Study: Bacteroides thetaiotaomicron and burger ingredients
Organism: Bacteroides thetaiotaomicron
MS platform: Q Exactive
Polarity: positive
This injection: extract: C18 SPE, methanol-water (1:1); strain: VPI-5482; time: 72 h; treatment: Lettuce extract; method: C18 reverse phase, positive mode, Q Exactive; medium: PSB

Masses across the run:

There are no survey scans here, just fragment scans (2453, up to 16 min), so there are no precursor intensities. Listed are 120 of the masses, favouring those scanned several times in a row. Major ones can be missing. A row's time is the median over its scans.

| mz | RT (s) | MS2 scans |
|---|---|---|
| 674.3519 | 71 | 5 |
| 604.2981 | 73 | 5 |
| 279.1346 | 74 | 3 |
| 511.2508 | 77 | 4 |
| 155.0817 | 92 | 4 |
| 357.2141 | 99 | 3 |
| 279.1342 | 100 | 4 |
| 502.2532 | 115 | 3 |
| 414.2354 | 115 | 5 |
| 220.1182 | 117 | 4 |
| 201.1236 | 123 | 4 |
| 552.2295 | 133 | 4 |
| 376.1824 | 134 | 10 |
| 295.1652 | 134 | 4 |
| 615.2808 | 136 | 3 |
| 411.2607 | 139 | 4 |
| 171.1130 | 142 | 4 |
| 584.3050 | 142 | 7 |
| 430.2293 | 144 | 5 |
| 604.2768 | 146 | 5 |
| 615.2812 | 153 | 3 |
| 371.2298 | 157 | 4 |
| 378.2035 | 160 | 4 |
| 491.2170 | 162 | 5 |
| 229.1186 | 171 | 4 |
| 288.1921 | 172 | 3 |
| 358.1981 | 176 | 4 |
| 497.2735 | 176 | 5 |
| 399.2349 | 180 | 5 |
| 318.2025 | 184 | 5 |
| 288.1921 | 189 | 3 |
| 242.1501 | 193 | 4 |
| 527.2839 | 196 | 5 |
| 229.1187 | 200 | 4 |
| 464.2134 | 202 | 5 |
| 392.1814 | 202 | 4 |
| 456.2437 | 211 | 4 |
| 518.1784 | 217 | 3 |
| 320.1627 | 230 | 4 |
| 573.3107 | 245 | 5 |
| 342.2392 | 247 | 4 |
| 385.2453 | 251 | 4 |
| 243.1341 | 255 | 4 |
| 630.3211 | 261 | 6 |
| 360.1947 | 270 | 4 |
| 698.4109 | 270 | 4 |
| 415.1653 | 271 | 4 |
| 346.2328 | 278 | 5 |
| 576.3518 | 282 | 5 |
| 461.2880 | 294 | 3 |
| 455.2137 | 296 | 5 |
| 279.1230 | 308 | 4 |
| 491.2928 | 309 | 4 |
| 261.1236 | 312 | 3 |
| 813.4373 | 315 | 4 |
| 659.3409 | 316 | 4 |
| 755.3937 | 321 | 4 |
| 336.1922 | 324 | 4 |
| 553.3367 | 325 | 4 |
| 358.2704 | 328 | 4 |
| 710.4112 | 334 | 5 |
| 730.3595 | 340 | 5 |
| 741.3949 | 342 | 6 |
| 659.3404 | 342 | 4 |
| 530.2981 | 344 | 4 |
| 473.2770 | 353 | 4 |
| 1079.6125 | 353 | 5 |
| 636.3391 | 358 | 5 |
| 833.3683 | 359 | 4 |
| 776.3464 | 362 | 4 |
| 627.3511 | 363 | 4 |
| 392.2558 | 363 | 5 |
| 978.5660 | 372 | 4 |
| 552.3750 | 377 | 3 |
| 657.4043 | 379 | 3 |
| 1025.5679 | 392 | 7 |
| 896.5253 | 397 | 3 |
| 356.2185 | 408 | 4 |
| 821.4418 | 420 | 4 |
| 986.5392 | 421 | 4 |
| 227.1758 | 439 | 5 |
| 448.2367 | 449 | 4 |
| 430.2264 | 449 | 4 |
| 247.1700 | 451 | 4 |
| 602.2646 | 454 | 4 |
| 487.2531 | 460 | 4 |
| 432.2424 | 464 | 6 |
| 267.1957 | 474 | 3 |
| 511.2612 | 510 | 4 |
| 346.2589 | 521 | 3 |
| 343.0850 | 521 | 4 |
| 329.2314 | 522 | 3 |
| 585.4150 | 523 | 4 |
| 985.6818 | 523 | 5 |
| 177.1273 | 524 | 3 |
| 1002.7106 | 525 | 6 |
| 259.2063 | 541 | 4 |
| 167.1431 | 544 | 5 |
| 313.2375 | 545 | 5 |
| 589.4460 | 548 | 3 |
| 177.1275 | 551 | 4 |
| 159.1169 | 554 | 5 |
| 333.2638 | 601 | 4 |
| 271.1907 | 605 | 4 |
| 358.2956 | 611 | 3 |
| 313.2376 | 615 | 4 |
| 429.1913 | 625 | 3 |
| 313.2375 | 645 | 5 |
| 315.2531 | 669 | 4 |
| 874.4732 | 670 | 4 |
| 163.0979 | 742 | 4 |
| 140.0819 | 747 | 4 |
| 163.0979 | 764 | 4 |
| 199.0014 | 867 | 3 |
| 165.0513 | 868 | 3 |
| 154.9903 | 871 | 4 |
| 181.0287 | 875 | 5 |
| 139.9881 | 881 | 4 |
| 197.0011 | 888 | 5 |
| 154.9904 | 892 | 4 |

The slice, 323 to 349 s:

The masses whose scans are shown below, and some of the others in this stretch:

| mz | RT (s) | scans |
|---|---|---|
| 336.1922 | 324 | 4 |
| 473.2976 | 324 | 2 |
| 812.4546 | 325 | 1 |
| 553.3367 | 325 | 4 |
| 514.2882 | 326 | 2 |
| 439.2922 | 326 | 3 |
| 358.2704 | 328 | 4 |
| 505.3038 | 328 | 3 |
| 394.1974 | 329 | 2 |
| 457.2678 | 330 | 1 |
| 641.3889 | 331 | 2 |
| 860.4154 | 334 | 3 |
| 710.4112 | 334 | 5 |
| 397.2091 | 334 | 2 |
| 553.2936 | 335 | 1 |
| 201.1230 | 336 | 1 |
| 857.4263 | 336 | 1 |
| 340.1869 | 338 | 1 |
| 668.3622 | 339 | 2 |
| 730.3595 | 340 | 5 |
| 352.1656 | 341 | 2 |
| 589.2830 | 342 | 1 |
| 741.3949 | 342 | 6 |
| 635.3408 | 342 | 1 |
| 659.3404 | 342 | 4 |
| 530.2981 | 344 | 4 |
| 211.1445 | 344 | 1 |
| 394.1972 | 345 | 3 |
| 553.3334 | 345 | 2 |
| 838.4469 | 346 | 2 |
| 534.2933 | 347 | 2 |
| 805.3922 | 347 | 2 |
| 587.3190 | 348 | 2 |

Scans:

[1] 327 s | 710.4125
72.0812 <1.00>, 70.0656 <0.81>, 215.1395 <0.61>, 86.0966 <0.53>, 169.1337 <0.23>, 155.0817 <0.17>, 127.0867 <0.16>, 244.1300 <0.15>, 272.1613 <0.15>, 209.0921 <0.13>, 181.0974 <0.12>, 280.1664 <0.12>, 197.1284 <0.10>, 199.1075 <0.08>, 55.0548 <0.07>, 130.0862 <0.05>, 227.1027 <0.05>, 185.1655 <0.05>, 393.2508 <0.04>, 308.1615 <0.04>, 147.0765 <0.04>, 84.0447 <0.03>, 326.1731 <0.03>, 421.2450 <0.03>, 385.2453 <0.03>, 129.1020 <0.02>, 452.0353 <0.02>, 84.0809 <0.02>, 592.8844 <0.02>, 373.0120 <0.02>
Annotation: [M+H]+ of C33H55N7O10; probably CC(C)CC(NC(=O)C(NC(=O)C1CCCN1C(=O)C(N)CCC(=O)O)C(C)C)C(=O)NCC(=O)N1CCCC1C(=O)NC(C(=O)O)C(C)C or a near isomer. Estimated probability 0.74.
Fragment ions: 55.0548 C4H7+; 70.0656 C4H8N+; 72.0812 C4H10N+; 86.0966 C5H12N+; 127.0867 C6H11N2O+; 130.0862 C6H12NO2+; 155.0817 C7H11N2O2+; 169.1337 C9H17N2O+; 181.0974 C9H13N2O2+; 185.1655 C10H21N2O+; 197.1284 C10H17N2O2+; 199.1075 C9H15N2O3+; 209.0921 C10H13N2O3+; 215.1395 C10H19N2O3+; 227.1027 C10H15N2O4+; 280.1664 C14H22N3O3+; 393.2508 C20H33N4O4+

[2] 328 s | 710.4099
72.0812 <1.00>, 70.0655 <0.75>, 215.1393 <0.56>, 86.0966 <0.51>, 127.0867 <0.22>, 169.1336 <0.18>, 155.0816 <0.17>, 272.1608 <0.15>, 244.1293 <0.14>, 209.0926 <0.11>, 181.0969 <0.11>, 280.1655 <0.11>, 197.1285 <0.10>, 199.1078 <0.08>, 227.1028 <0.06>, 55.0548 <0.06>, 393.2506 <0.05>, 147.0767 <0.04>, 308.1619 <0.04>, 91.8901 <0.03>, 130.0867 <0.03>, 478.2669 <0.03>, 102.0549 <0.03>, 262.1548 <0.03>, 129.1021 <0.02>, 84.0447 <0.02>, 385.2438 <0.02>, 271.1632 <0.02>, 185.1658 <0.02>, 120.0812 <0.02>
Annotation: [M+H]+ of C33H55N7O10; probably CC(C)CC(NC(=O)C(NC(=O)C1CCCN1C(=O)C(N)CCC(=O)O)C(C)C)C(=O)NCC(=O)N1CCCC1C(=O)NC(C(=O)O)C(C)C or a near isomer. Estimated probability 0.74.
Fragment ions: 55.0548 C4H7+; 70.0655 C4H8N+; 72.0812 C4H10N+; 86.0966 C5H12N+; 127.0867 C6H11N2O+; 147.0767 C5H11N2O3+; 155.0816 C7H11N2O2+; 169.1336 C9H17N2O+; 181.0969 C9H13N2O2+; 197.1285 C10H17N2O2+; 199.1078 C9H15N2O3+; 209.0926 C10H13N2O3+; 215.1393 C10H19N2O3+; 227.1028 C10H15N2O4+; 244.1293 C10H18N3O4+; 272.1608 C12H22N3O4+; 280.1655 C14H22N3O3+; 308.1619 C16H18N7+; 393.2506 C20H33N4O4+

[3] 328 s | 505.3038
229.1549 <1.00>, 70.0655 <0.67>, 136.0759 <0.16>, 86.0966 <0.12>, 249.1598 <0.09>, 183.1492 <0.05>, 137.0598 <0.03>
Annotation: Tentatively CCC(C)C(NC(=O)C1CCCN1C(=O)C(NC(=O)C(N)Cc1ccc(O)cc1)C(C)CC)C(=O)O or a related isomer (C26H40N4O6, [M+H]+). Estimated probability 0.53.
Fragment ions: 70.0655 C4H8N+; 86.0966 C5H12N+; 136.0759 C8H10NO+; 183.1492 C10H19N2O+; 229.1549 C11H21N2O3+; 249.1598 C14H21N2O2+

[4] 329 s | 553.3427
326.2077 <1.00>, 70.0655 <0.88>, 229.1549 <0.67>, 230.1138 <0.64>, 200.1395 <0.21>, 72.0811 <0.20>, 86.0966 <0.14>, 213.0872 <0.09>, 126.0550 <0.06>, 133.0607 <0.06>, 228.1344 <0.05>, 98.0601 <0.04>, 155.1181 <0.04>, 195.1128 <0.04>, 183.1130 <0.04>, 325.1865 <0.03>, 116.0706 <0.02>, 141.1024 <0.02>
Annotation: Fragments with one fitting formula: 126.0550 C6H8NO2+, 86.0966 C5H12N+, 72.0811 C4H10N+, 70.0655 C4H8N+. Possible markers: 70.0655 (proline immonium). Tentative formulas, best first: C28H49N4O5S+, score 0.38.

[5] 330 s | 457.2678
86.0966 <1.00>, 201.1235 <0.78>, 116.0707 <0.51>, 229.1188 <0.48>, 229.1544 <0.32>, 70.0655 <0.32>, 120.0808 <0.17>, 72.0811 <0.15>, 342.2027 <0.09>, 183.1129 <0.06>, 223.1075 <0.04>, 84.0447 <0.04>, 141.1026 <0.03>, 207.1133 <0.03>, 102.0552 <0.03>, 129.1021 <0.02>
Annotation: Likely formula C21H36N4O7 ([M+H]+, ion C21H37N4O7+). Estimated probability 0.98.
Fragment ions: 70.0655 C4H8N+; 72.0811 C4H10N+; 86.0966 C5H12N+; 116.0707 C5H10NO2+; 120.0808 C8H10N+; 183.1129 C9H15N2O2+; 201.1235 C9H17N2O3+; 223.1075 C11H15N2O3+; 229.1188 C10H17N2O4+; 229.1544 C11H21N2O3+; 342.2027 C16H28N3O5+ loss of C5H9NO2

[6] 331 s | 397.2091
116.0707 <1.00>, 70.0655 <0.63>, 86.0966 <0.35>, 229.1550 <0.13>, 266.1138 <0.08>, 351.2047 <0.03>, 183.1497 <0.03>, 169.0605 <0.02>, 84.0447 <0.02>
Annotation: Likely formula C18H28N4O6 ([M+H]+, ion C18H29N4O6+). Estimated probability 0.86. Likely class: Polypeptides.
Fragment ions: 70.0655 C4H8N+; 86.0966 C5H12N+; 116.0707 C5H10NO2+; 229.1550 C11H21N2O3+ loss of C7H8N2O3; 266.1138 C12H16N3O4+ loss of C6H13NO2
Ranked candidates for C18H28N4O6 [M+H]+: CC(C)CC(NC(=O)CNC(=O)C1CCC(=O)N1)C(=O)N1CCCC1C(=O)O (in silico): 0.14; CCC(C)C(NC(=O)CNC(=O)C1CCC(=O)N1)C(=O)N1CCCC1C(=O)O (in silico): 0.06; something else: 0.80

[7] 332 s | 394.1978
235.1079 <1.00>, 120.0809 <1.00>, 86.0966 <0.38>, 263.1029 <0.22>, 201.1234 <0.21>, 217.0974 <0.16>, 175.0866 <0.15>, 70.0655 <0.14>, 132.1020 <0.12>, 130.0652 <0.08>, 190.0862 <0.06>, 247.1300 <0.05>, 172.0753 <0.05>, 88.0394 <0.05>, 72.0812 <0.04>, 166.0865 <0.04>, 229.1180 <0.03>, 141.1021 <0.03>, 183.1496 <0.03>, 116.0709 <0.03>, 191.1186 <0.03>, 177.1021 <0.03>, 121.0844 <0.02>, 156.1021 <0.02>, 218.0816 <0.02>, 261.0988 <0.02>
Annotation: Likely formula C19H27N3O6 ([M+H]+, ion C19H28N3O6+). Estimated probability 0.98. Likely class: Polypeptides.
Fragment ions: 70.0655 C4H8N+; 72.0812 C4H10N+; 86.0966 C5H12N+; 88.0394 C3H6NO2+; 120.0809 C8H10N+; 130.0652 C9H8N+; 132.1020 C6H14NO2+; 166.0865 C9H12NO2+; 172.0753 C11H10NO+; 175.0866 C10H11N2O+; 190.0862 C11H12NO2+; 201.1234 C9H17N2O3+ loss of C10H11NO3; 217.0974 C12H13N2O2+ loss of C7H15NO4; 235.1079 C12H15N2O3+ loss of C7H13NO3; 247.1300 C10H19N2O5+ loss of C9H9NO; 263.1029 C13H15N2O4+ loss of C6H13NO2

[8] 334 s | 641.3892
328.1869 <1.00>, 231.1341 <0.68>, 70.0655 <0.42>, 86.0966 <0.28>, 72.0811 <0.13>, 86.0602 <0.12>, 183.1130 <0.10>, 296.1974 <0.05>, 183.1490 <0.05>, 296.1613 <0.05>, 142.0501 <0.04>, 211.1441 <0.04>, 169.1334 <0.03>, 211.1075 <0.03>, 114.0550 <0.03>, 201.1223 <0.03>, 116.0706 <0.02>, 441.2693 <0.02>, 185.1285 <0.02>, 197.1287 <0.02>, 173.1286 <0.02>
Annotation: Best ion formula, uncertain: C30H53N6O9+. The call may need more than this one scan. Estimated probability 0.53.
Fragment ions: 70.0655 C4H8N+; 72.0811 C4H10N+; 86.0602 C4H8NO+; 86.0966 C5H12N+; 183.1130 C9H15N2O2+; 183.1490 C10H19N2O+; 231.1341 C10H19N2O4+; 296.1613 C14H22N3O4+; 296.1974 C15H26N3O3+; 328.1869 C15H26N3O5+

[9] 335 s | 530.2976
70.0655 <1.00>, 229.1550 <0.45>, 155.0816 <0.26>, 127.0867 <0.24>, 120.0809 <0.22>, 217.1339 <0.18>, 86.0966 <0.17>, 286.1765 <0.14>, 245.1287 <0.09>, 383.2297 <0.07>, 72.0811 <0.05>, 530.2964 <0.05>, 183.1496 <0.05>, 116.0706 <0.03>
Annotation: Tentatively CCC(C)C(NC(=O)C1CCCN1C(=O)CNC(=O)C1CCCN1C(=O)C(N)Cc1ccccc1)C(=O)O or a related isomer (C27H39N5O6, [M+H]+). Estimated probability 0.53. Likely class: Polypeptides.
Fragment ions: 70.0655 C4H8N+; 72.0811 C4H10N+; 86.0966 C5H12N+; 120.0809 C8H10N+; 127.0867 C6H11N2O+; 155.0816 C7H11N2O2+; 183.1496 C10H19N2O+; 217.1339 C13H17N2O+; 229.1550 C11H21N2O3+; 245.1287 C14H17N2O2+; 286.1765 C13H24N3O4+; 383.2297 C18H31N4O5+ loss of C9H9NO; 530.2964 C27H40N5O6+ (precursor)
Ranked candidates for C27H39N5O6 [M+H]+: CCC(C)C(NC(=O)C1CCCN1C(=O)CNC(=O)C1CCCN1C(=O)C(N)Cc1ccccc1)C(=O)O: 0.40; CC(C)CC(NC(=O)C1CCCN1C(=O)CNC(=O)C1CCCN1C(=O)C(N)Cc1ccccc1)C(=O)O (in silico): 0.04; something else: 0.56

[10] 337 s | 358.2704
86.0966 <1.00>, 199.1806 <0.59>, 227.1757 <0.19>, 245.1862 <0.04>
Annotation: Likely formula C18H35N3O4 ([M+H]+, ion C18H36N3O4+). Estimated probability 0.99.
Fragment ions: 86.0966 C5H12N+; 199.1806 C11H23N2O+ loss of C7H13NO3; 227.1757 C12H23N2O2+ loss of C6H13NO2; 245.1862 C12H25N2O3+ loss of C6H11NO
Ranked candidates for C18H35N3O4 [M+H]+: Leu-leu-leu, CC(C)CC(N)C(=O)NC(CC(C)C)C(=O)NC(CC(C)C)C(=O)O: 0.15; Ile-Ile-Ile, CCC(C)C(N)C(=O)NC(C(=O)NC(C(=O)O)C(C)CC)C(C)CC: 0.04; something else: 0.81

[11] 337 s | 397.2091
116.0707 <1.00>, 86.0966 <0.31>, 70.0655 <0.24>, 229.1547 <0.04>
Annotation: Likely formula C18H28N4O6 ([M+H]+, ion C18H29N4O6+). Estimated probability 0.87. Likely class: Polypeptides.
Fragment ions: 70.0655 C4H8N+; 86.0966 C5H12N+; 116.0707 C5H10NO2+; 229.1547 C11H21N2O3+ loss of C7H8N2O3
Ranked candidates for C18H28N4O6 [M+H]+: CC(C)CC(NC(=O)CNC(=O)C1CCC(=O)N1)C(=O)N1CCCC1C(=O)O (in silico): 0.14; CCC(C)C(NC(=O)CNC(=O)C1CCC(=O)N1)C(=O)N1CCCC1C(=O)O (in silico): 0.06; something else: 0.80

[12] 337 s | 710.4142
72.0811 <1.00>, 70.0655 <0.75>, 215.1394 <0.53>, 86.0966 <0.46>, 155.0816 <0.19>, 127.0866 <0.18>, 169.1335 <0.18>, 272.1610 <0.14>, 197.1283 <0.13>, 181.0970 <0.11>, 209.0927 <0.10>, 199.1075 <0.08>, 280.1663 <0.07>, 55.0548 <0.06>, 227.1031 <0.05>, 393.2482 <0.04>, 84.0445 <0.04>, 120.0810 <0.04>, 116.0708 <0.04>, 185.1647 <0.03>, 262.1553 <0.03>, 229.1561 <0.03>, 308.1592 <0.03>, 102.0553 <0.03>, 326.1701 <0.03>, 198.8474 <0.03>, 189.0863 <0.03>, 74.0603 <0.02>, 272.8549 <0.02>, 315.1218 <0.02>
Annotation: Fragments with one fitting formula: 169.1335 C9H17N2O+, 155.0816 C7H11N2O2+, 127.0866 C6H11N2O+, 86.0966 C5H12N+, 72.0811 C4H10N+, 70.0655 C4H8N+, 55.0548 C4H7+. Possible markers: 86.0966 (leucine or isoleucine immonium), 70.0655 (proline immonium).

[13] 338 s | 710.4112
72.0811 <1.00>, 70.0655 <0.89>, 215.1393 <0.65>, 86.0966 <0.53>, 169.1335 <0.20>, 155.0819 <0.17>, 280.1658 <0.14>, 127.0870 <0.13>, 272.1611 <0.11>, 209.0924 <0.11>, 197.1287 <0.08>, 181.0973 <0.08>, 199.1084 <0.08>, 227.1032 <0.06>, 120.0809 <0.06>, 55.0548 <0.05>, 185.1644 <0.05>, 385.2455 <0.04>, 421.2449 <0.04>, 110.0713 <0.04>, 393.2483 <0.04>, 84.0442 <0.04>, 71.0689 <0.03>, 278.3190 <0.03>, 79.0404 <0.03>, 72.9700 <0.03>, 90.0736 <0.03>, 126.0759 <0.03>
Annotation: [M+H]+ of C33H55N7O10; probably CC(C)CC(NC(=O)C(NC(=O)C1CCCN1C(=O)C(N)CCC(=O)O)C(C)C)C(=O)NCC(=O)N1CCCC1C(=O)NC(C(=O)O)C(C)C or a near isomer. Estimated probability 0.74.
Fragment ions: 55.0548 C4H7+; 70.0655 C4H8N+; 72.0811 C4H10N+; 86.0966 C5H12N+; 120.0809 C8H10N+; 127.0870 C6H11N2O+; 155.0819 C7H11N2O2+; 169.1335 C9H17N2O+; 181.0973 C9H13N2O2+; 185.1644 C10H21N2O+; 197.1287 C10H17N2O2+; 199.1084 C9H15N2O3+; 209.0924 C10H13N2O3+; 215.1393 C10H19N2O3+; 227.1032 C10H15N2O4+; 272.1611 C12H22N3O4+; 280.1658 C14H22N3O3+; 385.2455 C18H33N4O5+

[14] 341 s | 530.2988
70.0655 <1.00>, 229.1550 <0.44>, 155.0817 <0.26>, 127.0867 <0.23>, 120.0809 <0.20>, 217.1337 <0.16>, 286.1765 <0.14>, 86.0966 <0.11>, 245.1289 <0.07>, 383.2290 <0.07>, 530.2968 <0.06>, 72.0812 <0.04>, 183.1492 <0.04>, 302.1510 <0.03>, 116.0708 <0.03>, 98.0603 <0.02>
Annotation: Tentatively CCC(C)C(NC(=O)C1CCCN1C(=O)CNC(=O)C1CCCN1C(=O)C(N)Cc1ccccc1)C(=O)O or a related isomer (C27H39N5O6, [M+H]+). Estimated probability 0.53. Likely class: Polypeptides.
Fragment ions: 70.0655 C4H8N+; 72.0812 C4H10N+; 86.0966 C5H12N+; 120.0809 C8H10N+; 127.0867 C6H11N2O+; 155.0817 C7H11N2O2+; 217.1337 C13H17N2O+; 229.1550 C11H21N2O3+; 245.1289 C14H17N2O2+; 286.1765 C13H24N3O4+; 383.2290 C18H31N4O5+ loss of C9H9NO; 530.2968 C27H40N5O6+ (precursor)
Ranked candidates for C27H39N5O6 [M+H]+: CCC(C)C(NC(=O)C1CCCN1C(=O)CNC(=O)C1CCCN1C(=O)C(N)Cc1ccccc1)C(=O)O: 0.40; CC(C)CC(NC(=O)C1CCCN1C(=O)CNC(=O)C1CCCN1C(=O)C(N)Cc1ccccc1)C(=O)O (in silico): 0.04; something else: 0.56

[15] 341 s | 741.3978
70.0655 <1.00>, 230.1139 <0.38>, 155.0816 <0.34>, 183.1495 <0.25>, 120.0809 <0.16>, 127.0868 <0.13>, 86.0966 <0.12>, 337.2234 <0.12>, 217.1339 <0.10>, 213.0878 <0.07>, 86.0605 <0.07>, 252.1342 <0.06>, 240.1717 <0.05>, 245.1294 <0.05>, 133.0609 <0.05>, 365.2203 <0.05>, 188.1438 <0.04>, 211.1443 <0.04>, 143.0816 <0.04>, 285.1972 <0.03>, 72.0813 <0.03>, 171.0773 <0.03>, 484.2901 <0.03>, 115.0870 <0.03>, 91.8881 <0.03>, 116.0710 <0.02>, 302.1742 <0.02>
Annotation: Fragments with one fitting formula: 155.0816 C7H11N2O2+, 127.0868 C6H11N2O+, 120.0809 C8H10N+, 86.0966 C5H12N+, 86.0605 C4H8NO+, 70.0655 C4H8N+. Possible markers: 120.0809 (phenylalanine immonium), 70.0655 (proline immonium).

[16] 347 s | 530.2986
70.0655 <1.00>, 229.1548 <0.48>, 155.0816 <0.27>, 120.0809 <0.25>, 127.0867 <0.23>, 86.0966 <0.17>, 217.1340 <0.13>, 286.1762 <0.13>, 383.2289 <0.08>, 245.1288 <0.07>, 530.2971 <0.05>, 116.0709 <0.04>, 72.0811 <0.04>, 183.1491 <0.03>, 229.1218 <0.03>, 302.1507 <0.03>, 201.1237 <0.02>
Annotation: Tentatively CCC(C)C(NC(=O)C1CCCN1C(=O)CNC(=O)C1CCCN1C(=O)C(N)Cc1ccccc1)C(=O)O or a related isomer (C27H39N5O6, [M+H]+). Estimated probability 0.53. Likely class: Polypeptides.
Fragment ions: 70.0655 C4H8N+; 86.0966 C5H12N+; 120.0809 C8H10N+; 127.0867 C6H11N2O+; 155.0816 C7H11N2O2+; 217.1340 C13H17N2O+; 229.1548 C11H21N2O3+; 245.1288 C14H17N2O2+; 286.1762 C13H24N3O4+; 383.2289 C18H31N4O5+ loss of C9H9NO; 530.2971 C27H40N5O6+ (precursor)
Ranked candidates for C27H39N5O6 [M+H]+: CCC(C)C(NC(=O)C1CCCN1C(=O)CNC(=O)C1CCCN1C(=O)C(N)Cc1ccccc1)C(=O)O: 0.40; CC(C)CC(NC(=O)C1CCCN1C(=O)CNC(=O)C1CCCN1C(=O)C(N)Cc1ccccc1)C(=O)O (in silico): 0.04; something else: 0.56

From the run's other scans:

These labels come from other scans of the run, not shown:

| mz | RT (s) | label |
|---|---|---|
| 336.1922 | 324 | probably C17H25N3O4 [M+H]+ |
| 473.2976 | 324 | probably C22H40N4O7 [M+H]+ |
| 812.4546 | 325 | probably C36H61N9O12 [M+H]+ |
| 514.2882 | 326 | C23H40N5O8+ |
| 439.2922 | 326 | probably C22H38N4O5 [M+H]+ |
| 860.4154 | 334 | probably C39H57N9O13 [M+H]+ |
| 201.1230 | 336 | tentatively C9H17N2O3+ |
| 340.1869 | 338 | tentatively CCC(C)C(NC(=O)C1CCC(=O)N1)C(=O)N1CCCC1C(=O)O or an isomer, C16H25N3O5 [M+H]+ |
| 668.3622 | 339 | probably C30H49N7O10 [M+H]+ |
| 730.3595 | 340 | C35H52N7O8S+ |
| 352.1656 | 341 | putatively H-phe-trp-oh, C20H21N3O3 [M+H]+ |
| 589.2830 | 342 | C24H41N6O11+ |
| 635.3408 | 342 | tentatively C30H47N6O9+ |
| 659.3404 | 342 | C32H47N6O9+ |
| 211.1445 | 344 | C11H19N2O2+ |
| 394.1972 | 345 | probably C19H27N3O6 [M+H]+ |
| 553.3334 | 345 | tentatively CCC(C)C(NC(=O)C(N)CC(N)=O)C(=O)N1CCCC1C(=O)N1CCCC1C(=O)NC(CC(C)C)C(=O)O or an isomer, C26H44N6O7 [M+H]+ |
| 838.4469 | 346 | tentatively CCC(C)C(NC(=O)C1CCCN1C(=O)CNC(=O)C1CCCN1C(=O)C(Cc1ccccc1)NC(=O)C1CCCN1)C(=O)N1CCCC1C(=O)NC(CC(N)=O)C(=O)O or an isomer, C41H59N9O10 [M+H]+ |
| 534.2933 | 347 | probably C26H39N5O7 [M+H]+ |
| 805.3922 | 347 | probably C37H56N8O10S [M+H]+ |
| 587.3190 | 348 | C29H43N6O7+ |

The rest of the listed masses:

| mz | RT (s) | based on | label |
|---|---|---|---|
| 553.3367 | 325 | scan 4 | unassigned |
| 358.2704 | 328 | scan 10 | probably C18H35N3O4 [M+H]+ |
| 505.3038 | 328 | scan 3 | tentatively CCC(C)C(NC(=O)C1CCCN1C(=O)C(NC(=O)C(N)Cc1ccc(O)cc1)C(C)CC)C(=O)O or an isomer, C26H40N4O6 [M+H]+ |
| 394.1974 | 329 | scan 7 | probably C19H27N3O6 [M+H]+ |
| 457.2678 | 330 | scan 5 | probably C21H36N4O7 [M+H]+ |
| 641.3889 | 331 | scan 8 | tentatively C30H53N6O9+ |
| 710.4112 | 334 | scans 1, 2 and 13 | likely CC(C)CC(NC(=O)C(NC(=O)C1CCCN1C(=O)C(N)CCC(=O)O)C(C)C)C(=O)NCC(=O)N1CCCC1C(=O)NC(C(=O)O)C(C)C or an isomer, C33H55N7O10 [M+H]+ |
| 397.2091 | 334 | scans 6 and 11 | probably C18H28N4O6 [M+H]+ |
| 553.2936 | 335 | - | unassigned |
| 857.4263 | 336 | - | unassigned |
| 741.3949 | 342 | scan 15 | unassigned |
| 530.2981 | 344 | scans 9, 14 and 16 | tentatively CCC(C)C(NC(=O)C1CCCN1C(=O)CNC(=O)C1CCCN1C(=O)C(N)Cc1ccccc1)C(=O)O or an isomer, C27H39N5O6 [M+H]+ |